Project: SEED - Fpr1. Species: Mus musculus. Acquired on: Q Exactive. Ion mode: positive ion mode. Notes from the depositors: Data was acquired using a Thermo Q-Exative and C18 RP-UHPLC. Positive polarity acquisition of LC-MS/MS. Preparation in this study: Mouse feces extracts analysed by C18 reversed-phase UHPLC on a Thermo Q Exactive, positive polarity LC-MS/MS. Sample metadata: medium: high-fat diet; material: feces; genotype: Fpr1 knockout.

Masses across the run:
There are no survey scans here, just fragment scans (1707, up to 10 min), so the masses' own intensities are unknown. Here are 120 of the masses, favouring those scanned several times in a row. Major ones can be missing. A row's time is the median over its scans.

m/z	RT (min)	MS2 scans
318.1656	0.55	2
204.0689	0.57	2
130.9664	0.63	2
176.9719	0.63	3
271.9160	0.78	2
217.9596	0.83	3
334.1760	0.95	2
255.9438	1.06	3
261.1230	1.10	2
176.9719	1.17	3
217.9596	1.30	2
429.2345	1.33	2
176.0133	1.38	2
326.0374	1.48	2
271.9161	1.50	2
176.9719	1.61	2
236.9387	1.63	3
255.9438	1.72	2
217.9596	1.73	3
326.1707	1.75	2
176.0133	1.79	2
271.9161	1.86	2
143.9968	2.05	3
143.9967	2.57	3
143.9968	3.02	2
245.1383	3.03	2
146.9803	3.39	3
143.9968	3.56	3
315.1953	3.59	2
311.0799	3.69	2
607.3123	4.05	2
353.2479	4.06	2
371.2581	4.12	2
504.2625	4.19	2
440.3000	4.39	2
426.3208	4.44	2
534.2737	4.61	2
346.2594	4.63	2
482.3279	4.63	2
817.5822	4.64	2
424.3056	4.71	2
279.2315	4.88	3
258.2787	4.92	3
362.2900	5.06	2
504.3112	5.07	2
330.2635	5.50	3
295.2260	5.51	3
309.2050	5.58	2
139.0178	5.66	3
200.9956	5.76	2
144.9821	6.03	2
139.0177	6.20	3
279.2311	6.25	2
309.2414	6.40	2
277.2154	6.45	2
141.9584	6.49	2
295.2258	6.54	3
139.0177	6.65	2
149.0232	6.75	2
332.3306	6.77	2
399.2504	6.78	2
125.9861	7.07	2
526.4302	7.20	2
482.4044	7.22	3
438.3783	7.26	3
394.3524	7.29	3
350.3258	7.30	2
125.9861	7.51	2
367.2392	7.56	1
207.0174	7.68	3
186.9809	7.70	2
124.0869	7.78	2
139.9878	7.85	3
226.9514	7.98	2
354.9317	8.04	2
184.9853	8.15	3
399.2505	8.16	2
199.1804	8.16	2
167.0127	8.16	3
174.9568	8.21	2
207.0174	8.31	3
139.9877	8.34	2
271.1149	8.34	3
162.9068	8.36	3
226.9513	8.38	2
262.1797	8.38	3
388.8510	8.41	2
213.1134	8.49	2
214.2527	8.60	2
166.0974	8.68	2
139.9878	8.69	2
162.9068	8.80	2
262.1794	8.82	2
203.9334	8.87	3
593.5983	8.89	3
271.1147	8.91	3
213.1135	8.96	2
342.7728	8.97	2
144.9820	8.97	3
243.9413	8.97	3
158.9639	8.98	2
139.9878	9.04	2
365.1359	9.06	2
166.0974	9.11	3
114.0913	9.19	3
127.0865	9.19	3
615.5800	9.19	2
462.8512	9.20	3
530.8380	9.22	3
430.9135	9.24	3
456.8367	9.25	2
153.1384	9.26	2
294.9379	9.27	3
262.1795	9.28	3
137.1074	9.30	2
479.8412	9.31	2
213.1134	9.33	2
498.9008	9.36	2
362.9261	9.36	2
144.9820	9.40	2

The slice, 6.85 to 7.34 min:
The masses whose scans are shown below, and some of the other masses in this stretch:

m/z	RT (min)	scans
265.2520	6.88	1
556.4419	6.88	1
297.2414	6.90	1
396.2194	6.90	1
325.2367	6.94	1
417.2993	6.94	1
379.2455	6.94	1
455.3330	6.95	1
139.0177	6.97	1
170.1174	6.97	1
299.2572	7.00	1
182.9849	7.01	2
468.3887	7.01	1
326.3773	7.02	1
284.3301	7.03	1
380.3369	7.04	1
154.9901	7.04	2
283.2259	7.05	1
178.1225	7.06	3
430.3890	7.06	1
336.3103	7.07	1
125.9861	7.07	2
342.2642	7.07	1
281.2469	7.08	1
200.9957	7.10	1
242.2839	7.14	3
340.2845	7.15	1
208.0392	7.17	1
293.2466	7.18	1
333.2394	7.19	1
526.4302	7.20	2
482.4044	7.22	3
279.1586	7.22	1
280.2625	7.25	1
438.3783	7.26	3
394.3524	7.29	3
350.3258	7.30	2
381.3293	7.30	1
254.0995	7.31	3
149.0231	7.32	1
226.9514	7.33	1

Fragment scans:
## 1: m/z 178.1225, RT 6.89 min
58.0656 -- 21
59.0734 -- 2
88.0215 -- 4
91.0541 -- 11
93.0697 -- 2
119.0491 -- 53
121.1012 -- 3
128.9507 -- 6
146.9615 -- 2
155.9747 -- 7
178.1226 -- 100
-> Likely formula C11H16NO ([M]+, ion C11H16NO+). (p = 0.87).
Peak formulas, by exact mass:
178.1226: C11H16NO+ (precursor)
121.1012: C9H13+ (C2H3NO lost)
119.0491: C8H7O+ (C3H9N lost)
91.0541: C7H7+ (C4H9NO lost)
58.0656: C3H8N+ (C8H8O lost)
Structure candidates for C11H16NO [M]+, most likely first:
(2-formylphenyl)methyl-trimethylazanium, C[N+](C)(C)Cc1ccccc1C=O, p=0.26
trimethyl(phenacyl)azanium, C[N+](C)(C)CC(=O)c1ccccc1, p=0.14
(3-formylphenyl)methyl-trimethylazanium, C[N+](C)(C)Cc1cccc(C=O)c1, p=0.12
(4-formylphenyl)methyl-trimethylazanium, C[N+](C)(C)Cc1ccc(C=O)cc1, p=0.10
other, p=0.38

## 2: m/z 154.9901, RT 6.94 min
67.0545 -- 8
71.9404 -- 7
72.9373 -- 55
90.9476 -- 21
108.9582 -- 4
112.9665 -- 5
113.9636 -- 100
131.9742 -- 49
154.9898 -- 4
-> Likely inorganic or metal-containing ion. (p = 0.80)

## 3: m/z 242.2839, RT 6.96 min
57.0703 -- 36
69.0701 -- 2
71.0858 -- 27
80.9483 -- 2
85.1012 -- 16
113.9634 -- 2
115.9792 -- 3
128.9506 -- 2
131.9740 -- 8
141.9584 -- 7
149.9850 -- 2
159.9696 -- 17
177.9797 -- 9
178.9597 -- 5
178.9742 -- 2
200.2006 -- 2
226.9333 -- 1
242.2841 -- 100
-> Ion formula C16H36N+; adduct and structure open. (p = 0.96). Class: Organonitrogen compounds. A better scan would help confirm this.
Peak formulas, by exact mass:
242.2841: C16H36N+ (precursor)
85.1012: C6H13+ (C10H23N lost)
71.0858: C5H11+ (C11H25N lost)
69.0701: C5H9+
57.0703: C4H9+ (C12H27N lost)

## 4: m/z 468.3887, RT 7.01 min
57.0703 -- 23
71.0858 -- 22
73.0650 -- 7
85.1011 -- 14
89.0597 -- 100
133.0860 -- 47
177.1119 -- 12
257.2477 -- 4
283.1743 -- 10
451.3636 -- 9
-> Tentatively Hexaethylene glycol monododecyl ether, CCCCCCCCCCCCOCCOCCOCCOCCOCCOCCO or a related isomer (C24H50O7, [M+NH4]+). (p = 0.56).
Peak formulas, by exact mass:
451.3636: C24H51O7+ (NH3 lost)
283.1743: C12H27O7+ (C12H27N lost)
85.1011: C6H13+
73.0650: C4H9O+
71.0858: C5H11+
57.0703: C4H9+

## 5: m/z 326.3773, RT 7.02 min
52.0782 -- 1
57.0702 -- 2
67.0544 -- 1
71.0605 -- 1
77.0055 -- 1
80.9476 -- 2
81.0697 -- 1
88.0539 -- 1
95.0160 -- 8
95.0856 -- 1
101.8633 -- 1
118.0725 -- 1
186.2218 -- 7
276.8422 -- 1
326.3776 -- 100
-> Ion formula C22H48N+; adduct and structure open.

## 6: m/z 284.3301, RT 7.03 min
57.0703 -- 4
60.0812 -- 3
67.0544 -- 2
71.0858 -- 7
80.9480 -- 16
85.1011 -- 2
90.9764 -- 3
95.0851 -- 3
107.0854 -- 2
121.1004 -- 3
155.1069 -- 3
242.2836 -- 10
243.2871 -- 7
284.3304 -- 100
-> Ion formula C19H42N+; adduct and structure open. A better scan would help confirm this.

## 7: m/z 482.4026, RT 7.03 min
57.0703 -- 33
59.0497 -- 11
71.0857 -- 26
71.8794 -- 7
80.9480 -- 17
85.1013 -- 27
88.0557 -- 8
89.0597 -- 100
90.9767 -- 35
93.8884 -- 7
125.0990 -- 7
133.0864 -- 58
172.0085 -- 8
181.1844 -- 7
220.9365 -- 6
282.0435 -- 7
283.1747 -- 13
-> Ion formula probably C25H56NO7+. A better scan would help confirm this. (p = 0.73).
Peak formulas, by exact mass:
283.1747: C12H27O7+ (C13H29N lost)
85.1013: C6H13+
71.0857: C5H11+
59.0497: C3H7O+
57.0703: C4H9+
Structure candidates for C25H52O7 [M+NH4]+, most likely first:
CCCCCCCCCCCCCOCCOCCOCCOCCOCCOCCO, p=0.18
CCCCCCCCCCCC(C)OCCOCCOCCOCCOCCOCCO (in silico), p=0.04
other, p=0.78

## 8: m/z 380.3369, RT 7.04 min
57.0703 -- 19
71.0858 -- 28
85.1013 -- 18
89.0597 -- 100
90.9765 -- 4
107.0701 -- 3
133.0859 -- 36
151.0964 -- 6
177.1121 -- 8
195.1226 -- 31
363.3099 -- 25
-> [M+NH4]+ of C20H42O5; probably 3,6,9,12-Tetraoxatetracosan-1-ol, CCCCCCCCCCCCOCCOCCOCCOCCO or a near isomer. (p = 0.80). Class: Organooxygen compounds.
Peak formulas, by exact mass:
363.3099: C20H43O5+ (NH3 lost)
195.1226: C8H19O5+ (C12H27N lost)
151.0964: C6H15O4+
85.1013: C6H13+
71.0858: C5H11+
57.0703: C4H9+

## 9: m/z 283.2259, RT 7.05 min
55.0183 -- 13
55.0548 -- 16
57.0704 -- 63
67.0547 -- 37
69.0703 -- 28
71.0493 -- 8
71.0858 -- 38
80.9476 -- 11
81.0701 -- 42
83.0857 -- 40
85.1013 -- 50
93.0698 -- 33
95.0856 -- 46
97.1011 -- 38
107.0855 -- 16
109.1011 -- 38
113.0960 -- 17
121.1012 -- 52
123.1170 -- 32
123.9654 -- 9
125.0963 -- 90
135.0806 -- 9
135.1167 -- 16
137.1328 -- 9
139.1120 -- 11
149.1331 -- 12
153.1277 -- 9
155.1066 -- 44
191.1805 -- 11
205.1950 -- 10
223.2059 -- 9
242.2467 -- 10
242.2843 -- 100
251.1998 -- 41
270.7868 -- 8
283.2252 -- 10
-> Ion formula probably C17H31O3+. A better scan would help confirm this. (p = 0.79).
Peak formulas, by exact mass:
283.2252: C17H31O3+ (precursor)
251.1998: C16H27O2+ (CH4O lost)
223.2059: C15H27O+ (C2H4O2 lost)
205.1950: C15H25+ (C2H6O3 lost)
155.1066: C9H15O2+ (C8H16O lost)
153.1277: C10H17O+ (C7H14O2 lost)
149.1331: C11H17+ (C6H14O3 lost)
139.1120: C9H15O+ (C8H16O2 lost)
137.1328: C10H17+ (C7H14O3 lost)
135.1167: C10H15+ (C7H16O3 lost)
135.0806: C9H11O+
125.0963: C8H13O+ (C9H18O2 lost)
123.1170: C9H15+ (C8H16O3 lost)
121.1012: C9H13+ (C8H18O3 lost)
113.0960: C7H13O+ (C10H18O2 lost)
109.1011: C8H13+ (C9H18O3 lost)
107.0855: C8H11+ (C9H20O3 lost)
97.1011: C7H13+ (C10H18O3 lost)
95.0856: C7H11+ (C10H20O3 lost)
93.0698: C7H9+ (C10H22O3 lost)
85.1013: C6H13+ (C11H18O3 lost)
83.0857: C6H11+
81.0701: C6H9+
71.0858: C5H11+
71.0493: C4H7O+
69.0703: C5H9+
67.0547: C5H7+
57.0704: C4H9+
55.0548: C4H7+
55.0183: C3H3O+

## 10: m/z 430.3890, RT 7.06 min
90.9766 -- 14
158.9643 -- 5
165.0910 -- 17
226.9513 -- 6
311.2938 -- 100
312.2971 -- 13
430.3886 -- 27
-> Tentatively bis(2-hydroxyethyl)-methyl-(2-octadecanoyloxyethyl)azanium, CCCCCCCCCCCCCCCCCC(=O)OCC[N+](C)(CCO)CCO or a related isomer (C25H52NO4, [M]+). (p = 0.58).
Peak formulas, by exact mass:
430.3886: C25H52NO4+ (precursor)
311.2938: C20H39O2+ (C5H13NO2 lost)
165.0910: C10H13O2+

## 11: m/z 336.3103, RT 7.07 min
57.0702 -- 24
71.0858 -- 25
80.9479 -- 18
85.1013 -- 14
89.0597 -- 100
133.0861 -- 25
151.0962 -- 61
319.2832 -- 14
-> [M+NH4]+ of C18H38O4; probably Triethylene Glycol Monododecyl Ether, CCCCCCCCCCCCOCCOCCOCCO or a near isomer. (p = 0.78). Class: Organooxygen compounds.
Peak formulas, by exact mass:
319.2832: C18H39O4+ (NH3 lost)
151.0962: C6H15O4+ (C12H27N lost)
85.1013: C6H13+
71.0858: C5H11+
57.0702: C4H9+

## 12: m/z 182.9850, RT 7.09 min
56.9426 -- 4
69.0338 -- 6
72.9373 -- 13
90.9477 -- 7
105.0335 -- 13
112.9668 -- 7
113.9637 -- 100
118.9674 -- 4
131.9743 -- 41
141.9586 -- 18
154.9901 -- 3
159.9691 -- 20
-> Likely inorganic or metal-containing ion. (p = 0.80)

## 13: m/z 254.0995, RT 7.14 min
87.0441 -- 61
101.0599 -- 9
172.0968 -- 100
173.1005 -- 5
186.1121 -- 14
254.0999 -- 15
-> [M+Na]+ of C10H17NO5; best candidate, uncertain: 2-[acetyl(2-acetyloxyethyl)amino]ethyl acetate, CC(=O)OCCN(CCOC(C)=O)C(C)=O. (p = 0.65). Class: Carboxylic acids and derivatives.
Peak formulas, by exact mass:
254.0999: C10H17NNaO5+ (precursor)
186.1121: C9H16NO3+ (CHNaO2 lost)
172.0968: C8H14NO3+ (C2H3NaO2 lost)
101.0599: C5H9O2+ (C5H8NNaO3 lost)
87.0441: C4H7O2+ (C6H10NNaO3 lost)
Structure candidates for C10H17NO5 [M+Na]+, most likely first:
2-[acetyl(2-acetyloxyethyl)amino]ethyl acetate, CC(=O)OCCN(CCOC(C)=O)C(C)=O, p=0.65
other, p=0.35

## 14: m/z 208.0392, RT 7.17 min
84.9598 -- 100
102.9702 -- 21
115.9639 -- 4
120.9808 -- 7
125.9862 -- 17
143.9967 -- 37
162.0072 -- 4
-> Likely calcium adduct ion: CaC7H10N3O2+. (p = 0.80)

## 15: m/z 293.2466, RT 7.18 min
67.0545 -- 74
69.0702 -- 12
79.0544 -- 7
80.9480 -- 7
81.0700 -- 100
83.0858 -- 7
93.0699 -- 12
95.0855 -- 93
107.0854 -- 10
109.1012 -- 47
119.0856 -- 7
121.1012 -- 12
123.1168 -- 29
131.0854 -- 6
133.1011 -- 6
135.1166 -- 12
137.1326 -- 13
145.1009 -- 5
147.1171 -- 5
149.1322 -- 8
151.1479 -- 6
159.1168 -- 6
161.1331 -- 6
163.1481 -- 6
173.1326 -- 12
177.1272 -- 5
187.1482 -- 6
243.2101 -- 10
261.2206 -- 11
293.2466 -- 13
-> A weak lead: FA 18:3 methyl ester, C19H32O2, [M+H]+. (p = 0.84).
Peak formulas, by exact mass:
293.2466: C19H33O2+ (precursor)
261.2206: C18H29O+ (CH4O lost)
243.2101: C18H27+
177.1272: C12H17O+ (C7H16O lost)
163.1481: C12H19+ (C7H14O2 lost)
161.1331: C12H17+ (C7H16O2 lost)
159.1168: C12H15+
151.1479: C11H19+ (C8H14O2 lost)
149.1322: C11H17+ (C8H16O2 lost)
147.1171: C11H15+ (C8H18O2 lost)
145.1009: C11H13+
137.1326: C10H17+ (C9H16O2 lost)
135.1166: C10H15+ (C9H18O2 lost)
133.1011: C10H13+ (C9H20O2 lost)
131.0854: C10H11+
123.1168: C9H15+ (C10H18O2 lost)
121.1012: C9H13+ (C10H20O2 lost)
119.0856: C9H11+ (C10H22O2 lost)
109.1012: C8H13+ (C11H20O2 lost)
107.0854: C8H11+ (C11H22O2 lost)
95.0855: C7H11+ (C12H22O2 lost)
93.0699: C7H9+
83.0858: C6H11+
81.0700: C6H9+
79.0544: C6H7+
69.0702: C5H9+
67.0545: C5H7+

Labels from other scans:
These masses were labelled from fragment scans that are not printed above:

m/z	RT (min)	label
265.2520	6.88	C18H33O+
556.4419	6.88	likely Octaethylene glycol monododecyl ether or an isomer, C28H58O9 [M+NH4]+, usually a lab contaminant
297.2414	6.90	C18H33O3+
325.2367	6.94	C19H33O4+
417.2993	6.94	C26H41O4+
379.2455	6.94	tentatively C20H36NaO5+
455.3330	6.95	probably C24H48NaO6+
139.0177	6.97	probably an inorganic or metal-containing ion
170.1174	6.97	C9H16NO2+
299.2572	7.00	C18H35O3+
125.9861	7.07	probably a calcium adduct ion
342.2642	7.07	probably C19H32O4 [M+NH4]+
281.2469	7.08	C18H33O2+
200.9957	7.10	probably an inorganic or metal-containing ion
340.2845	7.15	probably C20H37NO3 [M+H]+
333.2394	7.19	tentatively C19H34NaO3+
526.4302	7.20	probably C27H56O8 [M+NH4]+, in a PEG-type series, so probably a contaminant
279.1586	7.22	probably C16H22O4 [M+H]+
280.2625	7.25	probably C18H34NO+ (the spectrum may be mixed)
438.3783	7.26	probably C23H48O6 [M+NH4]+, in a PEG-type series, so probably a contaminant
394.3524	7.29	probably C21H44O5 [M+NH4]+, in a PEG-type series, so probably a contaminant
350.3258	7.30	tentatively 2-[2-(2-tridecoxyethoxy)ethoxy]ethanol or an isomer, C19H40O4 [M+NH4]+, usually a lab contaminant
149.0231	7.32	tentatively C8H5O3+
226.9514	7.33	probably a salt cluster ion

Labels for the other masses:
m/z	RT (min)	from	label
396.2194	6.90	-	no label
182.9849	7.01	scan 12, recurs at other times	probably an inorganic or metal-containing ion (perhaps background, or a peak's tail)
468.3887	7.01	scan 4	tentatively Hexaethylene glycol monododecyl ether or an isomer, C24H50O7 [M+NH4]+, usually a lab contaminant
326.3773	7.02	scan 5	probably C22H48N+
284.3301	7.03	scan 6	probably C19H42N+
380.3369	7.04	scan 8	likely 3,6,9,12-Tetraoxatetracosan-1-ol or an isomer, C20H42O5 [M+NH4]+, usually a lab contaminant
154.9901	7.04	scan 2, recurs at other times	probably an inorganic or metal-containing ion (perhaps background, or a peak's tail)
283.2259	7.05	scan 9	tentatively C17H31O3+
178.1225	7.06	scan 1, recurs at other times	probably C11H16NO [M]+ (perhaps background, or a peak's tail)
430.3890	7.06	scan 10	tentatively bis(2-hydroxyethyl)-methyl-(2-octadecanoyloxyethyl)azanium or an isomer, C25H52NO4 [M]+, usually a lab contaminant
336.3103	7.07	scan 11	likely Triethylene Glycol Monododecyl Ether or an isomer, C18H38O4 [M+NH4]+, usually a lab contaminant
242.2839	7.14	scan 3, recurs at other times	probably C16H36N+ (perhaps background, or a peak's tail)
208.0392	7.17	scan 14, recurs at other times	probably a calcium adduct ion (perhaps background, or a peak's tail)
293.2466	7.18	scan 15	tentatively FA 18:3 methyl ester, C19H32O2 [M+H]+
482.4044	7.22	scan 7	tentatively C25H56NO7+, in a PEG-type series, so probably a contaminant
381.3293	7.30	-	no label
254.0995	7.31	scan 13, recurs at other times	tentatively 2-[acetyl(2-acetyloxyethyl)amino]ethyl acetate, C10H17NO5 [M+Na]+, usually a lab contaminant (perhaps background, or a peak's tail)